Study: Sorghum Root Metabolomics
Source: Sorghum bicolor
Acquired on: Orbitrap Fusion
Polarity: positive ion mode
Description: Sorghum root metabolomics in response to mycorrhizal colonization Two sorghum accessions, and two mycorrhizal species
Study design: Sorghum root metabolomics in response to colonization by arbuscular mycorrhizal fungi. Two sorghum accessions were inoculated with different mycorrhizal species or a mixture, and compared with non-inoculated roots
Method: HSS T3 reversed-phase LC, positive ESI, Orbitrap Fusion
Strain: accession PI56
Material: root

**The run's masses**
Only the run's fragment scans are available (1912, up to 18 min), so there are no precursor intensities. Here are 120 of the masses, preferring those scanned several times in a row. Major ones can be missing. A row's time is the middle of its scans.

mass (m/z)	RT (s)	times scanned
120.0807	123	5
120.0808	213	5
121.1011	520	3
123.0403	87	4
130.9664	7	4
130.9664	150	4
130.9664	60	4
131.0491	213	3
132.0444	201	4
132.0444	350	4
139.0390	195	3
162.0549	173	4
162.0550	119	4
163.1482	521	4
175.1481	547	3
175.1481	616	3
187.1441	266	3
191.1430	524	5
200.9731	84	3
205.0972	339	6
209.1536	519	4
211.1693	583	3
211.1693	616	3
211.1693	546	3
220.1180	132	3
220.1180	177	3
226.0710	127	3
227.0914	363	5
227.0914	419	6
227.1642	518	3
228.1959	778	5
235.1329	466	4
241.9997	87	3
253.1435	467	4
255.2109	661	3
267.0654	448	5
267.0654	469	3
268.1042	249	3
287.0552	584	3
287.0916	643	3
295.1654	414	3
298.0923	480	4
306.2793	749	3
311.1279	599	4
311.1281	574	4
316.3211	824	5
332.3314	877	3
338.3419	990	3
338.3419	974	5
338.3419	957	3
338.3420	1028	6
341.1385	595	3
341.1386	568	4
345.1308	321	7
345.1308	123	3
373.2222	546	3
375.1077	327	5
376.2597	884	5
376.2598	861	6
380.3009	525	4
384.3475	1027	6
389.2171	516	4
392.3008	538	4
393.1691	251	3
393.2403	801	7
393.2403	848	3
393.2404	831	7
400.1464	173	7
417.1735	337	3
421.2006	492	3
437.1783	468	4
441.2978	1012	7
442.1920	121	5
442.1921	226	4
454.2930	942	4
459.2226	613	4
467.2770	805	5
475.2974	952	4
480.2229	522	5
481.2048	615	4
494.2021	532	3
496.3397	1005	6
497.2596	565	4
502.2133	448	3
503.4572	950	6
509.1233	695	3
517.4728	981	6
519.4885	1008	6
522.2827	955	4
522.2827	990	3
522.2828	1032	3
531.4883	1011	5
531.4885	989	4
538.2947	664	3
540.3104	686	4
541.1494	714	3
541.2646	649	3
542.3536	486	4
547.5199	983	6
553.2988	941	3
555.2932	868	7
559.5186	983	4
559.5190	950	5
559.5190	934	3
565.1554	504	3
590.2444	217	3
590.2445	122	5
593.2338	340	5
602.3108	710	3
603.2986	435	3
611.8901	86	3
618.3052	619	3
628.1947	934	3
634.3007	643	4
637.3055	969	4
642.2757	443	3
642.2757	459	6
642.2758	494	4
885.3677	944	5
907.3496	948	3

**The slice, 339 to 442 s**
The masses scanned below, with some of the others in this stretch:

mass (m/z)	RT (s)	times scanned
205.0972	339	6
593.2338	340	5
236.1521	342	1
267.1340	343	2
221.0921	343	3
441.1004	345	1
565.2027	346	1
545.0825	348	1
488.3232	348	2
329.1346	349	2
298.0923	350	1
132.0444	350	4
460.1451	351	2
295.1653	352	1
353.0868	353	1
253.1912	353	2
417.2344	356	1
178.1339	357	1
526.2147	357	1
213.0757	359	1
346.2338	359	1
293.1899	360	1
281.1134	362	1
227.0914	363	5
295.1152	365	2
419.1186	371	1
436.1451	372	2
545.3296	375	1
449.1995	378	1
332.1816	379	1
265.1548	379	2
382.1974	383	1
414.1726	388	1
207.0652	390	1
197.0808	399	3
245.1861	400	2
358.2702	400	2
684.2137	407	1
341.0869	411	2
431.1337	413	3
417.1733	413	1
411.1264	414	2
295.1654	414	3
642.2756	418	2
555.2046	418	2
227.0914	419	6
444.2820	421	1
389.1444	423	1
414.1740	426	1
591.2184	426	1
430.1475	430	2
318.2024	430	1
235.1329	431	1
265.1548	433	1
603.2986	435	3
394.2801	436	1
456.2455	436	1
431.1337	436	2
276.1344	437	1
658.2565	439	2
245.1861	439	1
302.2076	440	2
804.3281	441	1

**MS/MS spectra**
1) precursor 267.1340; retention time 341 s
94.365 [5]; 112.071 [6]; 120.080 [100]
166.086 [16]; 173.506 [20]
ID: Ion C13H19N2O4+, likely [M+H]+ of C13H18N2O4; structure open. Confidence 0.79. Class: Carboxylic acids and derivatives.
Peaks: 166.086: C9H12NO2+ | 120.080: C8H10N+
Ranked candidates for C13H18N2O4 [M+H]+: NCC(O)CC(=O)NC(Cc1ccccc1)C(=O)O (in silico), p=9% | 2-(2-hydroxypropylcarbamoylamino)-3-phenylpropanoic acid, CC(O)CNC(=O)NC(Cc1ccccc1)C(=O)O, p=6% | H-Thr-Phe-OH, CC(O)C(N)C(=O)NC(Cc1ccccc1)C(=O)O, p=6% | other, p=79%

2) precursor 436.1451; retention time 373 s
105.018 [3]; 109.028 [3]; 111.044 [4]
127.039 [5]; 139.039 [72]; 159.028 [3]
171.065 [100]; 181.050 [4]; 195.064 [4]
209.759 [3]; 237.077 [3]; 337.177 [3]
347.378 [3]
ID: The ion is C17H26NO12+. Confidence 0.99.
Peaks: 195.064: C10H11O4+ | 181.050: C9H9O4+ | 171.065: C8H11O4+ | 139.039: C7H7O3+ | 127.039: C6H7O3+ | 111.044: C6H7O2+

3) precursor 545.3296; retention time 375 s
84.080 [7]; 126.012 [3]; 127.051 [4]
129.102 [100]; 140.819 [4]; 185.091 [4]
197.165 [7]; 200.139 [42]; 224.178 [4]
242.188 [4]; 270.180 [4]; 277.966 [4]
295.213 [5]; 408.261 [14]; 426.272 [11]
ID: Ion C24H45N6O8+, likely [M+H]+ of C24H44N6O8; structure open. Confidence 0.95.
Peaks: 295.213: C15H27N4O2+ | 270.180: C13H24N3O3+ | 200.139: C9H18N3O2+ | 197.165: C11H21N2O+ | 129.102: C6H13N2O+ | 84.080: C5H10N+

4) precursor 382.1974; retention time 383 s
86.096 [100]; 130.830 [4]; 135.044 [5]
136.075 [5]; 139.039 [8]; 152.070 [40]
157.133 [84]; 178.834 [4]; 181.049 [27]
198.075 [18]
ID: Ion C18H28N3O6+, likely [M+H]+ of C18H27N3O6; structure open. Confidence 1.00.
Peaks: 198.075: C9H12NO4+ | 181.049: C9H9O4+ | 157.133: C8H17N2O+ | 152.070: C8H10NO2+ | 139.039: C7H7O3+ | 136.075: C8H10NO+ | 135.044: C8H7O2+ | 86.096: C5H12N+

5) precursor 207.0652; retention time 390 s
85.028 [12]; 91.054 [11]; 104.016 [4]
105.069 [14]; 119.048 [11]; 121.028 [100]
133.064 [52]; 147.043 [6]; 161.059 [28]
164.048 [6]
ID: The ion is C11H11O4+. Confidence 1.00.
Peaks: 161.059: C10H9O2+ | 147.043: C9H7O2+ | 133.064: C9H9O+ | 121.028: C7H5O2+ | 119.048: C8H7O+ | 105.069: C8H9+ | 91.054: C7H7+ | 85.028: C4H5O2+

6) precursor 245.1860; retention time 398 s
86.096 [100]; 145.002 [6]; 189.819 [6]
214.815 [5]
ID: Ion C12H25N2O3+, likely [M+H]+ of C12H24N2O3; structure open. Confidence 0.92.
Peaks: 86.096: C5H12N+
Ranked candidates for C12H24N2O3 [M+H]+: Leucylleucine, CC(C)CC(N)C(=O)NC(CC(C)C)C(=O)O, p=27% | other, p=73%

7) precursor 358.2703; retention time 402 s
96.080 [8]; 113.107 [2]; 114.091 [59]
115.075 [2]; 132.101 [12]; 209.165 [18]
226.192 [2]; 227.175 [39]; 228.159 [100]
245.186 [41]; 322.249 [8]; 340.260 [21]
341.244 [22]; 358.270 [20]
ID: [M+H]+ of C18H35N3O4, probably 6-[6-(6-aminohexanoylamino)hexanoylamino]hexanoic acid, NCCCCCC(=O)NCCCCCC(=O)NCCCCCC(=O)O. Confidence 0.71.
Peaks: 358.270: C18H36N3O4+ (precursor) | 245.186: C12H25N2O3+ (*NCCCCCC(=O)NCCCCCC(=O)O) | 228.159: C12H22NO3+ (*CCCCCC(=O)NCCCCCC(=O)O) | 227.175: C12H23N2O2+ (*C(=O)CCCCCNC(=O)CCCCCN) | 209.165: C12H21N2O+ | 132.101: C6H14NO2+ (*NCCCCCC(=O)O) | 114.091: C6H12NO+ (*C(=O)CCCCCN) | 96.080: C6H10N+
Ranked candidates for C18H35N3O4 [M+H]+: 6-[6-(6-aminohexanoylamino)hexanoylamino]hexanoic acid, NCCCCCC(=O)NCCCCCC(=O)NCCCCCC(=O)O, p=71% | other, p=29%

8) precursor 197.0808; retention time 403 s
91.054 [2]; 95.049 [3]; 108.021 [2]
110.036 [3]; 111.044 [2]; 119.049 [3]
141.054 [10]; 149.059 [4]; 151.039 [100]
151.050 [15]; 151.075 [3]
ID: [M+H]+ of C10H12O4; best candidate, uncertain: beta-Hydroxypropiovanillone, COc1cc(C(=O)CCO)ccc1O. Confidence 0.68.
Peaks: 151.039: C8H7O3+ | 141.054: C7H9O3+
Ranked candidates for C10H12O4 [M+H]+: beta-Hydroxypropiovanillone, COc1cc(C(=O)CCO)ccc1O, p=68% | Ethyl vanillate, CCOC(=O)c1ccc(O)c(OC)c1, p=4% | other, p=28%

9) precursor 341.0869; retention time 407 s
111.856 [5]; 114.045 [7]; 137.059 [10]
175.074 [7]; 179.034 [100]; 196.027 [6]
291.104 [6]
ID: Ion C15H17O9+, likely [M+H]+ of C15H16O9; structure open. Confidence 0.97.
Peaks: 179.034: C9H7O4+ | 175.074: C11H11O2+ | 137.059: C8H9O2+

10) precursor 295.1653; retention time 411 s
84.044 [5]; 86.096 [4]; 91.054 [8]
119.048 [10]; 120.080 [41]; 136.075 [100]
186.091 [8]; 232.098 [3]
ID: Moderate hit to H-Tyr-Leu-OH, CC(C)CC(NC(=O)C(N)Cc1ccc(O)cc1)C(=O)O; C15H22N2O4 as [M+H]+. The formula is firmer than the structure.
Peaks: 136.075: C8H10NO+ | 120.080: C8H10N+ | 119.048: C8H7O+ | 91.054: C7H7+ | 86.096: C5H12N+ | 84.044: C4H6NO+

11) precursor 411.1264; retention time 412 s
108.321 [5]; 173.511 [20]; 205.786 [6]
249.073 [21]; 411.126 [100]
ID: The ion is C17H24NaO10+. A better scan would help confirm this.

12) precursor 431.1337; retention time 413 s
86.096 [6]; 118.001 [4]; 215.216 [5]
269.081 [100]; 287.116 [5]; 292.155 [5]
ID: Best ion formula, uncertain: C22H23O9+. Confidence 0.77.
Peaks: 269.081: C16H13O4+

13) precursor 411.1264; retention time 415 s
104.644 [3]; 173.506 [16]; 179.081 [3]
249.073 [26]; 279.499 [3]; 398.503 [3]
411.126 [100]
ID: Ion C17H24NaO10+, likely [M+Na]+ of C17H24O10; structure open. A better scan would help confirm this. Confidence 0.89.
Peaks: 411.126: C17H24NaO10+ (precursor) | 249.073: C11H14NaO5+
Ranked candidates for C17H24O10 [M+Na]+: Geniposide, COC(=O)C1=COC(OC2OC(CO)C(O)C(O)C2O)C2C(CO)=CCC12, p=24% | Verbenalin, COC(=O)C1=COC(OC2OC(CO)C(O)C(O)C2O)C2C(C)CC(=O)C12, p=6% | Dehydrologanin, COC(=O)C1=COC(OC2OC(CO)C(O)C(O)C2O)C2C(C)C(=O)CC12, p=3% | COC(=O)C1=COC(OC2OC(CO)C(O)C(O)C2O)C2C(CO)C=CC12, p=3% | other, p=64%

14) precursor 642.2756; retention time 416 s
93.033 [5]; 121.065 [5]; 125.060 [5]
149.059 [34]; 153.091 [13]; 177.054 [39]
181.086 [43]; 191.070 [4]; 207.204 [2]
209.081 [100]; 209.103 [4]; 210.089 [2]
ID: Ion C30H44NO14+, likely [M+NH4]+ of C30H40O14; structure open. Confidence 0.90.
Peaks: 209.081: C11H13O4+ | 181.086: C10H13O3+ | 177.054: C10H9O3+ | 153.091: C9H13O2+ | 149.059: C9H9O2+ | 125.060: C7H9O2+ | 121.065: C8H9O+ | 93.033: C6H5O+

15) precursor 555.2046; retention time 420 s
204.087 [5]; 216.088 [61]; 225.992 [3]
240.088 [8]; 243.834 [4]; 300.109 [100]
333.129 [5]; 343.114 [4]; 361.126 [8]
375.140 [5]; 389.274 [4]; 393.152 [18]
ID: No confident formula. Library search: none.

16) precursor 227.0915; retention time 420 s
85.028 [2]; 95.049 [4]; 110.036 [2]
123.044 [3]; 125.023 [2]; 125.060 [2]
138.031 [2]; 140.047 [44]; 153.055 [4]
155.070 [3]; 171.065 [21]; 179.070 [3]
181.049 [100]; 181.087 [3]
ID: Tentatively COc1cc(C(=O)CCO)cc(OC)c1O or a related isomer (C11H14O5, [M+H]+). Confidence 0.52.
Peaks: 181.049: C9H9O4+ | 171.065: C8H11O4+ | 140.047: C7H8O3+• | 95.049: C6H7O+
Ranked candidates for C11H14O5 [M+H]+: COc1cc(C(=O)CCO)cc(OC)c1O, p=38% | 3-hydroxy-1-(3-hydroxy-4,5-dimethoxyphenyl)propan-1-one, COc1cc(C(=O)CCO)cc(O)c1OC, p=4% | other, p=58%

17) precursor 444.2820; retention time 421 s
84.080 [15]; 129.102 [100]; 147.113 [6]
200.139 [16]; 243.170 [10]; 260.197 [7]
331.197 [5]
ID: Best ion formula, uncertain: C20H38N5O6+. Confidence 0.63.
Peaks: 331.197: C14H27N4O5+ | 243.170: C12H23N2O3+ | 200.139: C9H18N3O2+ | 147.113: C6H15N2O2+ | 129.102: C6H13N2O+ | 84.080: C5H10N+

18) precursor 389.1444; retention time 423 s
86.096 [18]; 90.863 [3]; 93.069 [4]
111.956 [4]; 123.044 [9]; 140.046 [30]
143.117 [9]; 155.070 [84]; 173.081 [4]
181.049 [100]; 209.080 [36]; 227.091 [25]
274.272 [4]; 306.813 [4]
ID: Losses from the precursor: C6H10O5 to 227.091, C6H12O6 to 209.080. Small ions: 155.070 C8H11O3+, 143.117 C7H15N2O+, 123.044 C7H7O2+, 86.096 C5H12N+. No confident formula. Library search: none.

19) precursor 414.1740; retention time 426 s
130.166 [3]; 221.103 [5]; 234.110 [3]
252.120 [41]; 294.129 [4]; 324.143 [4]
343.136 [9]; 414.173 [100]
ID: Ion C17H29NNaO9+, likely [M+Na]+ of C17H29NO9; structure open. Confidence 0.79.
Peaks: 414.173: C17H29NNaO9+ (precursor) | 324.143: C16H22NO6+ | 294.129: C13H21NNaO5+ | 252.120: C11H19NNaO4+ | 234.110: C11H17NNaO3+ | 221.103: C12H15NO3+•

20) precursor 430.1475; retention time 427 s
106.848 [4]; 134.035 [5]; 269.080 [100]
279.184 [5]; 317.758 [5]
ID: Elutes with scan 19, and together they fit one molecule, C17H29NO9, as [M+Na]+ there and [M+K]+ here. Without that clue: Tentative formulas, best first: C20H25NNaO8+, score 0.09. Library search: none.

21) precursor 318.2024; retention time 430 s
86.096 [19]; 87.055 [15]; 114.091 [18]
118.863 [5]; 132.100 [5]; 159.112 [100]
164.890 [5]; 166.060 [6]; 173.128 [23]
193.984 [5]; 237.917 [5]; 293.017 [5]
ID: Ion C14H28N3O5+, likely [M+H]+ of C14H27N3O5; structure open. Confidence 0.98.
Peaks: 173.128: C8H17N2O2+ | 166.060: C7H8N3O2+ | 159.112: C7H15N2O2+ | 114.091: C6H12NO+ | 87.055: C3H7N2O+ | 86.096: C5H12N+
Ranked candidates for C14H27N3O5 [M+H]+: Ser-Val-Leu, CC(C)CC(NC(=O)C(NC(=O)C(N)CO)C(C)C)C(=O)O, p=9% | Leu-Ser-Val, CC(C)CC(N)C(=O)NC(CO)C(=O)NC(C(=O)O)C(C)C, p=4% | other, p=87%

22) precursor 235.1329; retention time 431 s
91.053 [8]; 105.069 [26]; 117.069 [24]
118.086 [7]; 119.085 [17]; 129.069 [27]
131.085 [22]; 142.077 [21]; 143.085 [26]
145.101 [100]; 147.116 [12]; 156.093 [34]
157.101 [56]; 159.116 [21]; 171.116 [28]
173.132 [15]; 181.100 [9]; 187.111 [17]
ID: Ion C14H19O3+, likely [M+H]+ of C14H18O3; structure open. Confidence 0.75.
Peaks: 187.111: C13H15O+ | 181.100: C14H13+ | 173.132: C13H17+ | 171.116: C13H15+ | 159.116: C12H15+ | 157.101: C12H13+ | 156.093: C12H12+• | 147.116: C11H15+ | 145.101: C11H13+ | 143.085: C11H11+ | 142.077: C11H10+• | 131.085: C10H11+ | 129.069: C10H9+ | 119.085: C9H11+ | 117.069: C9H9+ | 105.069: C8H9+ | 91.053: C7H7+
Ranked candidates for C14H18O3 [M+H]+: Pterosin G, Cc1cc2c(c(C)c1CCO)C(=O)C(CO)C2, p=7% | CC1=CC2CC(C)(C)C(O)C2C2=C1COC2=O, p=4% | other, p=89%

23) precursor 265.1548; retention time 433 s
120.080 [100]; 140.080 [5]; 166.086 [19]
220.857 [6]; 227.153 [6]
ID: Ion C14H21N2O3+, likely [M+H]+ of C14H20N2O3; structure open. Confidence 0.88. Class: Carboxylic acids and derivatives.
Peaks: 166.086: C9H12NO2+ | 120.080: C8H10N+
Ranked candidates for C14H20N2O3 [M+H]+: Valylphenylalanine, CC(C)C(N)C(=O)NC(Cc1ccccc1)C(=O)O, p=25% | 2-(butan-2-ylcarbamoylamino)-3-phenylpropanoic acid, CCC(C)NC(=O)NC(Cc1ccccc1)C(=O)O, p=4% | other, p=71%

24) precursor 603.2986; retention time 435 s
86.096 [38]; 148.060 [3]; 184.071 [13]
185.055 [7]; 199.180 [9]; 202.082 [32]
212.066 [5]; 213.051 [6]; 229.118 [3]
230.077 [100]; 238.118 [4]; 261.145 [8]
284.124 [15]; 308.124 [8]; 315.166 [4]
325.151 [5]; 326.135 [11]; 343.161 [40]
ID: Ion C25H43N6O11+, likely [M+H]+ of C25H42N6O11; structure open. Confidence 0.99.
Peaks: 343.161: C16H25NO7+• | 326.135: C16H22O7+• | 284.124: C12H18N3O5+ | 261.145: C12H17N6O+ | 230.077: C8H12N3O5+ | 212.066: C8H10N3O4+ | 202.082: C7H12N3O4+ | 199.180: C11H23N2O+ | 185.055: C7H9N2O4+ | 184.071: C7H10N3O3+ | 86.096: C5H12N+

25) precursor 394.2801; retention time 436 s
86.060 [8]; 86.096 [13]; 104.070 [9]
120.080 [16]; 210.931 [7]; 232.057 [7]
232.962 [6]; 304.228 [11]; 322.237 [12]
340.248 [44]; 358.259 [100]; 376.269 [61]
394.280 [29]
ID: Ion C19H40NO7+, likely [M+H]+ of C19H39NO7; structure open.

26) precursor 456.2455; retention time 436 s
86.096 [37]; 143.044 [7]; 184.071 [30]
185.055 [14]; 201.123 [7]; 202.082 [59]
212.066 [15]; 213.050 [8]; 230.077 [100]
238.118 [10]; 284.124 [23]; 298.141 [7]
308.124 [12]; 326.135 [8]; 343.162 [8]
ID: Best ion formula, uncertain: C20H34N5O7+. Confidence 0.56.
Peaks: 308.124: C16H20O6+• | 284.124: C12H18N3O5+ | 238.118: C11H16N3O3+ | 230.077: C8H12N3O5+ | 213.050: C8H9N2O5+ | 212.066: C8H10N3O4+ | 202.082: C7H12N3O4+ | 201.123: C9H17N2O3+ | 185.055: C7H9N2O4+ | 184.071: C7H10N3O3+ | 143.044: C5H7N2O3+ | 86.096: C5H12N+

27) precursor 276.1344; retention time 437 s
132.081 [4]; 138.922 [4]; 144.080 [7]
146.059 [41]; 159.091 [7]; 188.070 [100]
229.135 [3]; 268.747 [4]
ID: Tentatively Alanyl-tryptophan, CC(N)C(=O)NC(Cc1c[nH]c2ccccc12)C(=O)O or a related isomer (C14H17N3O3, [M+H]+). Confidence 0.70.
Peaks: 188.070: C11H10NO2+ | 159.091: C10H11N2+ | 146.059: C9H8NO+ | 144.080: C10H10N+ | 132.081: C9H10N+

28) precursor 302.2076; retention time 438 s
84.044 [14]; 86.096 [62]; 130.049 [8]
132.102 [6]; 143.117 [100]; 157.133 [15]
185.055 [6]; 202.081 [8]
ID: Ion C14H28N3O4+, likely [M+H]+ of C14H27N3O4; structure open. Confidence 0.94.
Peaks: 202.081: C7H12N3O4+ | 157.133: C8H17N2O+ | 143.117: C7H15N2O+ | 132.102: C6H14NO2+ | 130.049: C5H8NO3+ | 86.096: C5H12N+ | 84.044: C4H6NO+
Ranked candidates for C14H27N3O4 [M+H]+: Gly-Ile-Ile, CCC(C)C(NC(=O)C(NC(=O)CN)C(C)CC)C(=O)O, p=17% | Gly-Leu-Ile, CCC(C)C(NC(=O)C(CC(C)C)NC(=O)CN)C(=O)O, p=5% | Gly-Ile-Leu, CCC(C)C(NC(=O)CN)C(=O)NC(CC(C)C)C(=O)O, p=4% | other, p=74%

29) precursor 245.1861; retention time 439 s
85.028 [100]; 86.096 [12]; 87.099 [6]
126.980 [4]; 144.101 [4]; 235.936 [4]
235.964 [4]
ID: The ion is C12H25N2O3+. Confidence 0.99.
Peaks: 86.096: C5H12N+ | 85.028: C4H5O2+

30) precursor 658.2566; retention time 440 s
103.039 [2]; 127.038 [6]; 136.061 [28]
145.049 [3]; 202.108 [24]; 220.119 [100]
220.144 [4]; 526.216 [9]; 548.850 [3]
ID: Small ions: 136.061 C5H6N5+, 127.038 C6H7O3+. No confident formula. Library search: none.

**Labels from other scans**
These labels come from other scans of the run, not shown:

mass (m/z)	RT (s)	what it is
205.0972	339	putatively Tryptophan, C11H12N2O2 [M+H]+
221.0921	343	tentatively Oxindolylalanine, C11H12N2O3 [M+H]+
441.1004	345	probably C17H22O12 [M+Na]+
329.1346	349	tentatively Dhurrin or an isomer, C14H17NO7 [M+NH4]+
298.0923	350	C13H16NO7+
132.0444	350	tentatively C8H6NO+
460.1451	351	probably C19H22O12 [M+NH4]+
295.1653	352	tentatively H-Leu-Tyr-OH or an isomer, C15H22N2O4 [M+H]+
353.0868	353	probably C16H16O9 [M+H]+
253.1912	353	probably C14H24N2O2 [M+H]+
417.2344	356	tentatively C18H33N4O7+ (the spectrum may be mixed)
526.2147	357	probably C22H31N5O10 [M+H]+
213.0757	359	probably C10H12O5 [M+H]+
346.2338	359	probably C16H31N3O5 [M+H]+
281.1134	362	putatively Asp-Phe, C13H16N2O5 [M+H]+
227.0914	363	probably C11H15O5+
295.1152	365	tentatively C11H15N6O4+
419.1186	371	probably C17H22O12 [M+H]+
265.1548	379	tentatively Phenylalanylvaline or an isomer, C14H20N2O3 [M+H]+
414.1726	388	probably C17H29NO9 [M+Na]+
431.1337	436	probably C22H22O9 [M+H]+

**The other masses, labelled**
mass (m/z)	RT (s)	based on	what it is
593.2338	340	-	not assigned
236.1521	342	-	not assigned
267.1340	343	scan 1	probably C13H18N2O4 [M+H]+
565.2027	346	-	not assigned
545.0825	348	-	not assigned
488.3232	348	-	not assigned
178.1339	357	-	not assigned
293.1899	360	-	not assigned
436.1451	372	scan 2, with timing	probably [M+NH4]+ of the molecule that gives 419.1186 (C17H22O12)
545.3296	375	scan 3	probably C24H44N6O8 [M+H]+
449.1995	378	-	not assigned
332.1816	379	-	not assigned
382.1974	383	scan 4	probably C18H27N3O6 [M+H]+
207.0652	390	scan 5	C11H11O4+
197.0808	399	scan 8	tentatively beta-Hydroxypropiovanillone, C10H12O4 [M+H]+
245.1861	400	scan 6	probably C12H24N2O3 [M+H]+
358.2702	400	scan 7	likely 6-[6-(6-aminohexanoylamino)hexanoylamino]hexanoic acid, C18H35N3O4 [M+H]+, usually a lab contaminant
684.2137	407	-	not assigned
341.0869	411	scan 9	probably C15H16O9 [M+H]+
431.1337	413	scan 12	tentatively C22H23O9+
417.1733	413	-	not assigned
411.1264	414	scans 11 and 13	probably C17H24O10 [M+Na]+
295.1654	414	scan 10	tentatively H-Tyr-Leu-OH or an isomer, C15H22N2O4 [M+H]+
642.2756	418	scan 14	probably C30H40O14 [M+NH4]+
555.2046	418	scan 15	not assigned
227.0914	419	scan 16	tentatively COc1cc(C(=O)CCO)cc(OC)c1O or an isomer, C11H14O5 [M+H]+
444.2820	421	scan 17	tentatively C20H38N5O6+
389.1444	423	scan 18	not assigned
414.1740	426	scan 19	probably C17H29NO9 [M+Na]+
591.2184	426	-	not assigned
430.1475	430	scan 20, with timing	probably [M+K]+ of the molecule that gives 414.1740 (C17H29NO9)
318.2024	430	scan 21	probably C14H27N3O5 [M+H]+
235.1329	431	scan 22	probably C14H18O3 [M+H]+
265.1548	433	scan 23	probably C14H20N2O3 [M+H]+
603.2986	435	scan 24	probably C25H42N6O11 [M+H]+
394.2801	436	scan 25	probably C19H39NO7 [M+H]+
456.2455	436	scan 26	tentatively C20H34N5O7+
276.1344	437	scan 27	tentatively Alanyl-tryptophan or an isomer, C14H17N3O3 [M+H]+
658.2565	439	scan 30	not assigned
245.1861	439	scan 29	C12H25N2O3+
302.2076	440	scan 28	probably C14H27N3O4 [M+H]+
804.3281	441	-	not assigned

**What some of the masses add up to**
- At 371 s, 2 masses probably come from one molecule, C17H22O12: 419.1186 [M+H]+ and 436.1451 [M+NH4]+.
- At 426 s, 2 masses probably come from one molecule, C17H29NO9: 414.1740 [M+Na]+ and 430.1475 [M+K]+.